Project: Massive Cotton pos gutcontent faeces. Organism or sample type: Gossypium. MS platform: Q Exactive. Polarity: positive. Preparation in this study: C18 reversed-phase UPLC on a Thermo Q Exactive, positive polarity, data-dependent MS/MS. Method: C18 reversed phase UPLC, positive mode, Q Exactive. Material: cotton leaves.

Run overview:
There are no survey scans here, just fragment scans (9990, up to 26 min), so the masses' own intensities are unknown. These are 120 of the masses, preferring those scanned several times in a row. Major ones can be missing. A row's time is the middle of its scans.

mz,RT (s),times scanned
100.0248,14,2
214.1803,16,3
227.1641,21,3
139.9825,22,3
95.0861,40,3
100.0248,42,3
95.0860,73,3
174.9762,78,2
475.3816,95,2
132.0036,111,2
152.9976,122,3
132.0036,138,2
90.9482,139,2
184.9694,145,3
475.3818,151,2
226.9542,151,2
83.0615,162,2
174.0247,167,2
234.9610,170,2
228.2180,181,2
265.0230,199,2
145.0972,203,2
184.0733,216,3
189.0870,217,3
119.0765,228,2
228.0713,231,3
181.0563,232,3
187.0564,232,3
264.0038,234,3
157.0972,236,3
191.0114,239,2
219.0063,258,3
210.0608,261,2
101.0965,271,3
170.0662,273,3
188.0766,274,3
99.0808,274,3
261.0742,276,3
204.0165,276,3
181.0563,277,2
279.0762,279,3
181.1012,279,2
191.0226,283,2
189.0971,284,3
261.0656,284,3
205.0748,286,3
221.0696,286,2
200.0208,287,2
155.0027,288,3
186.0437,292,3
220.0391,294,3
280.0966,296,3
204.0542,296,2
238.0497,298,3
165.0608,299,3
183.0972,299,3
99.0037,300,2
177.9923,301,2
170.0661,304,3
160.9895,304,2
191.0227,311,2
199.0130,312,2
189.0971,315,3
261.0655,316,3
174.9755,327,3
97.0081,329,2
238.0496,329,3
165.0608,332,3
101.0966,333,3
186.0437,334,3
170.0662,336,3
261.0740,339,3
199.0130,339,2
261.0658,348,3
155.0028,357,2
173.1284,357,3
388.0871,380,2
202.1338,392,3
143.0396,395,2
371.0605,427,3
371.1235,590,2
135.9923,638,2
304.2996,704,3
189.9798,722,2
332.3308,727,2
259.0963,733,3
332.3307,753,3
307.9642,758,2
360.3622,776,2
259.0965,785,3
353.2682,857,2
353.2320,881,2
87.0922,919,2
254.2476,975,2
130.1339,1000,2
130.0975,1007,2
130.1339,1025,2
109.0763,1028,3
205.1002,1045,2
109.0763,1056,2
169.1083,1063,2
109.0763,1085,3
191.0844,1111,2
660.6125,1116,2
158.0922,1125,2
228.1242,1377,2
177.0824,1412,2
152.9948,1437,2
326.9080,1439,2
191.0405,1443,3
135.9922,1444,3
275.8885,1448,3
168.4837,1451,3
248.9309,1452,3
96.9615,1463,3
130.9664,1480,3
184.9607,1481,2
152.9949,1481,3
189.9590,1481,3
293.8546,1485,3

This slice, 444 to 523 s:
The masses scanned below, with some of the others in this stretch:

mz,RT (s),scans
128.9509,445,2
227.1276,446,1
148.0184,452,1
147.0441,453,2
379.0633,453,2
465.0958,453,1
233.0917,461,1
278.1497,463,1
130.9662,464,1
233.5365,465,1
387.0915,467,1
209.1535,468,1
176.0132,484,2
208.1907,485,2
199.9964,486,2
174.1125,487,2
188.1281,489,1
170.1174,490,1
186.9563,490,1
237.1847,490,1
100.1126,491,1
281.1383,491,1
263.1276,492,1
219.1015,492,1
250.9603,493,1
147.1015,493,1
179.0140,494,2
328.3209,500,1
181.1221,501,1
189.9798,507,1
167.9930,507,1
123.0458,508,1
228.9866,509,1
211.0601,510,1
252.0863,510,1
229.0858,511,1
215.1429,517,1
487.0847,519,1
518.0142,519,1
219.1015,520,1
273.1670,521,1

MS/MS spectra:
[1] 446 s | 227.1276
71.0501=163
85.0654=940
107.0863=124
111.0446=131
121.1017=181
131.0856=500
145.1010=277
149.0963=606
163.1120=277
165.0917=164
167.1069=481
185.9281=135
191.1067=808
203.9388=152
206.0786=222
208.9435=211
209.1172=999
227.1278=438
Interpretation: [M+H]+ of C12H18O4; best candidate, uncertain: 12-hydroxyjasmonic acid, O=C(O)CC1CCC(=O)C1CC=CCCO.
Possible structures for C12H18O4 [M+H]+ (probability): 12-hydroxyjasmonic acid, O=C(O)CC1CCC(=O)C1CC=CCCO: 0.51; 5-[2-(5-acetyloxolan-2-yl)ethyl]oxolan-2-one, CC(=O)C1CCC(CCC2CCC(=O)O2)O1: 0.03; other: 0.46
Peak assignments: 227.1278 C12H19O4+ (precursor); 209.1172 C12H17O3+ (H2O lost); 191.1067 C12H15O2+ (2 H2O lost); 167.1069 C10H15O2+ (C2H4O2 lost); 165.0917 C10H13O2+ (C2H6O2 lost); 163.1120 C11H15O+ (CH2O2 + H2O lost); 149.0963 C10H13O+ (C2H6O3 lost); 145.1010 C11H13+; 131.0856 C10H11+; 121.1017 C9H13+; 111.0446 C6H7O2+; 107.0863 C8H11+; 85.0654 C5H9O+; 71.0501 C4H7O+

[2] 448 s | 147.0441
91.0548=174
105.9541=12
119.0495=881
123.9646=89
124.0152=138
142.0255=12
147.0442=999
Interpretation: Composition C9H7O2+; not identified further.
Peak assignments: 147.0442 C9H7O2+ (precursor); 119.0495 C8H7O+ (CO lost); 91.0548 C7H7+ (C2O2 lost)

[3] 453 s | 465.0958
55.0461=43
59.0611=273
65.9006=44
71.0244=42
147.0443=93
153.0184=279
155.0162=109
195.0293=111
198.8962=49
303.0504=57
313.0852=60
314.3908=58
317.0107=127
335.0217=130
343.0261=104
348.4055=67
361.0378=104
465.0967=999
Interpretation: Small ions: 71.0244 C2H3N2O+, 59.0611 C2H7N2+. Formula: undetermined. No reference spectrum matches.

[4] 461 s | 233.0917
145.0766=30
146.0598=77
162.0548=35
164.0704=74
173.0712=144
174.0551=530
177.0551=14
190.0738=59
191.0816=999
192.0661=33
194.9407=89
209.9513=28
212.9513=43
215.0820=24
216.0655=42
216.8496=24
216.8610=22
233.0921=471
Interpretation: Composition C12H13N2O3+; not identified further.
Peak assignments: 233.0921 C12H13N2O3+ (precursor); 216.0655 C12H10NO3+ (NH3 lost); 191.0816 C10H11N2O2+ (C2H2O lost); 174.0551 C10H8NO2+ (C2H5NO lost); 173.0712 C10H9N2O+ (C2H4O2 lost); 164.0704 C9H10NO2+ (C3H3NO lost); 146.0598 C9H8NO+ (C3H5NO2 lost)

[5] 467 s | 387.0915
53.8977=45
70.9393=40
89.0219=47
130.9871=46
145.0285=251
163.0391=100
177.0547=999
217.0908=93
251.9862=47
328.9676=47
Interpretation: Likely formula C16H18O11 ([M+H]+, ion C16H19O11+).
Possible structures for C16H18O11 [M+H]+ (probability): O-Feruloylgalactaric acid, COc1cc(C=CC(=O)OC(C(=O)O)C(O)C(O)C(O)C(=O)O)ccc1O: 0.26; other: 0.74
Peak assignments: 177.0547 C10H9O3+; 163.0391 C9H7O3+; 145.0285 C9H5O2+

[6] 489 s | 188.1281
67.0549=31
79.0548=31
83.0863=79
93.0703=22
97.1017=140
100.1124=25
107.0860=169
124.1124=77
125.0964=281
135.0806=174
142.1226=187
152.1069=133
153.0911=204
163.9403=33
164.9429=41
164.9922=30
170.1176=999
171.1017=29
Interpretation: [M+H]+ of C9H17NO3; best candidate, uncertain: 9-amino-9-oxononanoic acid, NC(=O)CCCCCCCC(=O)O.
Possible structures for C9H17NO3 [M+H]+ (probability): 9-amino-9-oxononanoic acid, NC(=O)CCCCCCCC(=O)O: 0.52; 8-amino-7-oxononanoic acid, CC(N)C(=O)CCCCCC(=O)O: 0.07; 8-amino-2-methyl-8-oxooctanoic acid, CC(CCCCCC(N)=O)C(=O)O: 0.05; other: 0.36
Peak assignments: 170.1176 C9H16NO2+ (H2O lost); 153.0911 C9H13O2+ (H2O + NH3 lost); 152.1069 C9H14NO+ (2 H2O lost); 142.1226 C8H16NO+ (CH2O2 lost); 135.0806 C9H11O+ (2 H2O + NH3 lost); 125.0964 C8H13O+ (CH5NO2 lost); 124.1124 C8H14N+ (CH2O2 + H2O lost); 107.0860 C8H11+; 97.1017 C7H13+ (C2H5NO3 lost); 83.0863 C6H11+

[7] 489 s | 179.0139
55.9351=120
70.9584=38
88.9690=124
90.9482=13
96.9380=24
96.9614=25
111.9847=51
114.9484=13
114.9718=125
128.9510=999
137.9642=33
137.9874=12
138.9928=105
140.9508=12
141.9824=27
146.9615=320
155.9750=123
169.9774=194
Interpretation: Reads as inorganic or metal-containing ion.

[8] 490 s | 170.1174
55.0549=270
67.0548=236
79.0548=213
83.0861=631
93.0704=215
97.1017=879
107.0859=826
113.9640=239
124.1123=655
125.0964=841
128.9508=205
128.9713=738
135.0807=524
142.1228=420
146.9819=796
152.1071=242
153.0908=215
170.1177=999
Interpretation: Comes out with scan 6, and together they fit one molecule, C9H17NO3, as [M+H]+ there and [M+H-H2O]+ here. The ion is then C9H16NO2+.
Peak assignments: 170.1177 C9H16NO2+ (precursor); 153.0908 C9H13O2+ (NH3 lost); 152.1071 C9H14NO+ (H2O lost); 142.1228 C8H16NO+ (CO lost); 135.0807 C9H11O+ (H2O + NH3 lost); 125.0964 C8H13O+ (CH3NO lost); 124.1123 C8H14N+ (CH2O2 lost); 107.0859 C8H11+ (CH5NO2 lost); 97.1017 C7H13+ (C2H3NO2 lost); 93.0704 C7H9+ (C2H7NO2 lost); 83.0861 C6H11+ (C3H5NO2 lost); 79.0548 C6H7+ (C3H9NO2 lost); 67.0548 C5H7+; 55.0549 C4H7+

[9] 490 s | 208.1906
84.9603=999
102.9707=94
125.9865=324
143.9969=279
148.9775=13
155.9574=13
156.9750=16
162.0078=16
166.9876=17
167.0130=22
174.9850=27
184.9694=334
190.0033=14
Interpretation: Reads as inorganic or metal-containing ion.

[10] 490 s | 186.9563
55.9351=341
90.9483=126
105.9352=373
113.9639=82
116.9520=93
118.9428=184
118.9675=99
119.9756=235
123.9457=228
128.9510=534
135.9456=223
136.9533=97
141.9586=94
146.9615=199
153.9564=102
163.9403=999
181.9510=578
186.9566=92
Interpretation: Reads as inorganic or metal-containing ion.

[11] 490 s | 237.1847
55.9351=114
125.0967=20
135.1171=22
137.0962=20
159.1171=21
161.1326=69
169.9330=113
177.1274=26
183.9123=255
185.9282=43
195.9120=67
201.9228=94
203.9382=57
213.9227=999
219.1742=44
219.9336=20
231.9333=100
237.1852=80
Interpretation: Likely formula C15H24O2 ([M+H]+, ion C15H25O2+). Much of the strong signal is not assigned to this ion.

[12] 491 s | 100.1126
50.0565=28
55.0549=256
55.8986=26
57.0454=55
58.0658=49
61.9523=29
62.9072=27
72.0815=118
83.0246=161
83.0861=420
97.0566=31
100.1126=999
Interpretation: Likely formula C6H13N ([M+H]+, ion C6H14N+). Class: Organonitrogen compounds.
Possible structures for C6H13N [M+H]+ (probability): Cyclohexylamine, NC1CCCCC1: 0.39; other: 0.61
Peak assignments: 100.1126 C6H14N+ (precursor); 83.0861 C6H11+ (NH3 lost); 72.0815 C4H10N+ (C2H4 lost); 58.0658 C3H8N+ (C3H6 lost); 55.0549 C4H7+ (C2H7N lost)

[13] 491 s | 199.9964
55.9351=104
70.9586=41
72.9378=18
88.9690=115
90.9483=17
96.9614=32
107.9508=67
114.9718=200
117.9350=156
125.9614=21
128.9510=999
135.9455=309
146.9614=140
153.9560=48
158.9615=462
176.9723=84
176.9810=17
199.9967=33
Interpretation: Reads as inorganic or metal-containing ion.

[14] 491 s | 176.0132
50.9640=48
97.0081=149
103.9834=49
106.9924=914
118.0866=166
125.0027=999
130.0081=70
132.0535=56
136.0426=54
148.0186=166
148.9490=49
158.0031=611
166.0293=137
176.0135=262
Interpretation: Losses from the precursor: H2O to 158.0031, CO to 148.0186. Formula: undetermined. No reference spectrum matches.

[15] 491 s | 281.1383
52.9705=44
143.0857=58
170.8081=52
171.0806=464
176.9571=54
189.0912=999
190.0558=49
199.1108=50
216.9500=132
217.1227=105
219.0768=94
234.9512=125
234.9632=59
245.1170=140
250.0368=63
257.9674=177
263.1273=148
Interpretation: Composition C15H21O5+; not identified further. This ion alone may not settle the call.
Peak assignments: 245.1170 C15H17O3+ (2 H2O lost); 217.1227 C14H17O2+ (CH2O2 + H2O lost); 189.0912 C12H13O2+ (C3H8O3 lost); 171.0806 C12H11O+; 143.0857 C11H11+

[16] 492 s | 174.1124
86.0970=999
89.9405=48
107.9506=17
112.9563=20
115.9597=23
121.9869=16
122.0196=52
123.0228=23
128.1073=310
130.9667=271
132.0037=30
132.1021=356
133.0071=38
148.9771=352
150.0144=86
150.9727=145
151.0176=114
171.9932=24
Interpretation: Likely formula C8H15NO3 ([M+H]+, ion C8H16NO3+).
Possible structures for C8H15NO3 [M+H]+ (probability): N-acetyl-l-leucine, CC(=O)NC(CC(C)C)C(=O)O: 0.36; N-Acetyl-allo-isoleucine, CCC(C)C(NC(C)=O)C(=O)O: 0.12; N-acetyl-d-norleucine, CCCCC(NC(C)=O)C(=O)O: 0.06; other: 0.46
Peak assignments: 132.1021 C6H14NO2+ (C2H2O lost); 128.1073 C7H14NO+ (CH2O2 lost); 86.0970 C5H12N+ (C3H4O3 lost)

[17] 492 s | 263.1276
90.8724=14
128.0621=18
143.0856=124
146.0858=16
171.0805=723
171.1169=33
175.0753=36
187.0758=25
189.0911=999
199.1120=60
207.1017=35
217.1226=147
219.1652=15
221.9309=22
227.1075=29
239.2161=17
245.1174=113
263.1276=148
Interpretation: Composition C15H19O4+; not identified further.
Peak assignments: 263.1276 C15H19O4+ (precursor); 245.1174 C15H17O3+ (H2O lost); 217.1226 C14H17O2+ (CH2O2 lost); 199.1120 C14H15O+ (CH2O2 + H2O lost); 189.0911 C12H13O2+ (C3H6O2 lost); 171.0805 C12H11O+ (C3H8O3 lost); 143.0856 C11H11+

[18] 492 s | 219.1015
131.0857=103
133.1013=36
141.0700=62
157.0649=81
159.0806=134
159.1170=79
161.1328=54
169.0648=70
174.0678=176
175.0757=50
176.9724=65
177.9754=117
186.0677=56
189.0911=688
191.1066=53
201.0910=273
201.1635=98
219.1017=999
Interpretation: Composition C13H15O3+; not identified further.
Peak assignments: 219.1017 C13H15O3+ (precursor); 201.0910 C13H13O2+ (H2O lost); 191.1066 C12H15O2+ (CO lost); 189.0911 C12H13O2+ (CH2O lost); 175.0757 C11H11O2+ (C2H4O lost); 174.0678 C11H10O2+•; 169.0648 C12H9O+; 159.0806 C11H11O+ (C2H4O2 lost); 157.0649 C11H9O+ (C2H6O2 lost); 141.0700 C11H9+ (C2H6O3 lost); 133.1013 C10H13+ (C3H2O3 lost); 131.0857 C10H11+ (C3H4O3 lost)

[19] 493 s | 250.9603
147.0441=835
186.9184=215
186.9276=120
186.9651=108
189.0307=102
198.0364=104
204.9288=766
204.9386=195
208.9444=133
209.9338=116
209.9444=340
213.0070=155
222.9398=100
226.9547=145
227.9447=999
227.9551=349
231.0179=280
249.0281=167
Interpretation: Reads as inorganic or metal-containing ion.

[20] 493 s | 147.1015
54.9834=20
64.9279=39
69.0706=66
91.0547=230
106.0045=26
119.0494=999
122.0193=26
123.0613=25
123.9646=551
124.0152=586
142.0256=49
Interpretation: Likely formula C7H14O3 ([M+H]+, ion C7H15O3+). Much of the strong signal is not assigned to this ion.

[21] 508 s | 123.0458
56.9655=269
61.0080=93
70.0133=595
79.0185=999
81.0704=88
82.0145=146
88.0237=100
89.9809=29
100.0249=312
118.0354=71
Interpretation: Small ions: 79.0185 C5H3O+. Formula: undetermined. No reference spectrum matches.

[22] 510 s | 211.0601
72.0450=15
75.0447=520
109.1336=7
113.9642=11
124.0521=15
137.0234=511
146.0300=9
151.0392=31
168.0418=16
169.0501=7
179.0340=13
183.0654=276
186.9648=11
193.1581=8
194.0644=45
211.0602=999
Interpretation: Ion formula probably C10H11O5+.
Peak assignments: 211.0602 C10H11O5+ (precursor); 183.0654 C9H11O4+ (CO lost); 151.0392 C8H7O3+ (C2H4O2 lost); 137.0234 C7H5O3+ (C3H6O2 lost); 75.0447 C3H7O2+

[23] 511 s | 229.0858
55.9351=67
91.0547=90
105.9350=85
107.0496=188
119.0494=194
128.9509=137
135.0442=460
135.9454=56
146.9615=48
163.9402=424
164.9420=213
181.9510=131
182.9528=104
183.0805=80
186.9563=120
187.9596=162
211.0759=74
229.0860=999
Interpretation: Composition C14H13O3+; not identified further.

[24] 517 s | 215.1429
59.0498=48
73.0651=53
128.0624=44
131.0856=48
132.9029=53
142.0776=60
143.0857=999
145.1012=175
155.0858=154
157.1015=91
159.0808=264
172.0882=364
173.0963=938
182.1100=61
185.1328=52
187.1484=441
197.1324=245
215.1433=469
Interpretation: Composition C15H19O+; not identified further.
Peak assignments: 215.1433 C15H19O+ (precursor); 197.1324 C15H17+ (H2O lost); 187.1484 C14H19+ (CO lost); 185.1328 C14H17+ (CH2O lost); 173.0963 C12H13O+ (C3H6 lost); 172.0882 C12H12O+•; 159.0808 C11H11O+ (C4H8 lost); 157.1015 C12H13+ (C3H6O lost); 155.0858 C12H11+ (C3H8O lost); 145.1012 C11H13+ (C4H6O lost); 143.0857 C11H11+ (C4H8O lost); 131.0856 C10H11+ (C5H8O lost); 73.0651 C4H9O+; 59.0498 C3H7O+

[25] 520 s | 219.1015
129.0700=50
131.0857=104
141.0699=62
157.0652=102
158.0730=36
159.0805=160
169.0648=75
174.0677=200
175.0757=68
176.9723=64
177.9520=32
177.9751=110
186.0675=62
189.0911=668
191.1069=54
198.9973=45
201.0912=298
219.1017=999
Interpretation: Composition C13H15O3+; not identified further.
Peak assignments: 219.1017 C13H15O3+ (precursor); 201.0912 C13H13O2+ (H2O lost); 191.1069 C12H15O2+ (CO lost); 189.0911 C12H13O2+ (CH2O lost); 175.0757 C11H11O2+ (C2H4O lost); 174.0677 C11H10O2+•; 169.0648 C12H9O+; 159.0805 C11H11O+ (C2H4O2 lost); 157.0652 C11H9O+ (C2H6O2 lost); 141.0699 C11H9+ (C2H6O3 lost); 131.0857 C10H11+ (C3H4O3 lost); 129.0700 C10H9+ (C3H6O3 lost)

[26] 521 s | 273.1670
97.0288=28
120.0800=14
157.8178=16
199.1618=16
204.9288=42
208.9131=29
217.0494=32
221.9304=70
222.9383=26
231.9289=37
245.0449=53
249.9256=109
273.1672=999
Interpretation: Reads as inorganic or metal-containing ion. This scan alone may not settle the call.

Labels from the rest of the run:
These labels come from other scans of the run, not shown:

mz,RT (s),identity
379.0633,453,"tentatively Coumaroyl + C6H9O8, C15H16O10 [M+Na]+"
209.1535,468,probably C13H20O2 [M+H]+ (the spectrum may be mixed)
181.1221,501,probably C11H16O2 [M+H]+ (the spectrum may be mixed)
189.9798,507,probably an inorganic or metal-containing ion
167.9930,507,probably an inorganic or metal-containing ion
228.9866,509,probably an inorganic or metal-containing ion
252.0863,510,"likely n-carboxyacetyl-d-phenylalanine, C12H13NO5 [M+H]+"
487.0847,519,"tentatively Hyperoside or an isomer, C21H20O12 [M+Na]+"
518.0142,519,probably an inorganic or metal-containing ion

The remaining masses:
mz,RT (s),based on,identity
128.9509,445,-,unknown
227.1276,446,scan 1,"tentatively 12-hydroxyjasmonic acid, C12H18O4 [M+H]+"
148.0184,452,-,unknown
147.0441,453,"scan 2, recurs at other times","C9H7O2+ (perhaps background, or a peak's tail)"
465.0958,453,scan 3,unknown
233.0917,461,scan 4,C12H13N2O3+
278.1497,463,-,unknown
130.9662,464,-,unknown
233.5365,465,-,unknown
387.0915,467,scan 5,probably C16H18O11 [M+H]+
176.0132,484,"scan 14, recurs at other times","unknown (perhaps background, or a peak's tail)"
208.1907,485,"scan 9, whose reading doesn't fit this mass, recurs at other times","unknown (perhaps background, or a peak's tail)"
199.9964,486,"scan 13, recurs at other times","probably an inorganic or metal-containing ion (perhaps background, or a peak's tail)"
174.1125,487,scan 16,probably C8H15NO3 [M+H]+
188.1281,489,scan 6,"tentatively 9-amino-9-oxononanoic acid, C9H17NO3 [M+H]+"
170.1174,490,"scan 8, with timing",probably [M+H-H2O]+ of the molecule that gives 188.1281 (tentatively 9-amino-9-oxononanoic acid)
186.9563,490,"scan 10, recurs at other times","probably an inorganic or metal-containing ion (perhaps background, or a peak's tail)"
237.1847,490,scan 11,probably C15H24O2 [M+H]+ (the spectrum may be mixed)
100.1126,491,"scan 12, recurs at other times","probably C6H13N [M+H]+ (perhaps background, or a peak's tail)"
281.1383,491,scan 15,probably C15H21O5+
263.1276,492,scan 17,C15H19O4+
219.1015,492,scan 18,C13H15O3+
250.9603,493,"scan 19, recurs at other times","probably an inorganic or metal-containing ion (perhaps background, or a peak's tail)"
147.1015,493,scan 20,probably C7H14O3 [M+H]+ (the spectrum may be mixed)
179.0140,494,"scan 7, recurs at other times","probably an inorganic or metal-containing ion (perhaps background, or a peak's tail)"
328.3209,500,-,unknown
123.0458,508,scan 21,unknown
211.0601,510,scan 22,tentatively C10H11O5+
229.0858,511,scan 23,probably C14H13O3+
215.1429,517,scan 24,C15H19O+
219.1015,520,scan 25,C13H15O3+
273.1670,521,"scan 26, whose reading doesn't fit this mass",unknown

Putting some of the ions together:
- At 489 s, 2 masses probably come from one molecule, tentatively 9-amino-9-oxononanoic acid (C9H17NO3): 188.1281 [M+H]+ and 170.1174 [M+H-H2O]+.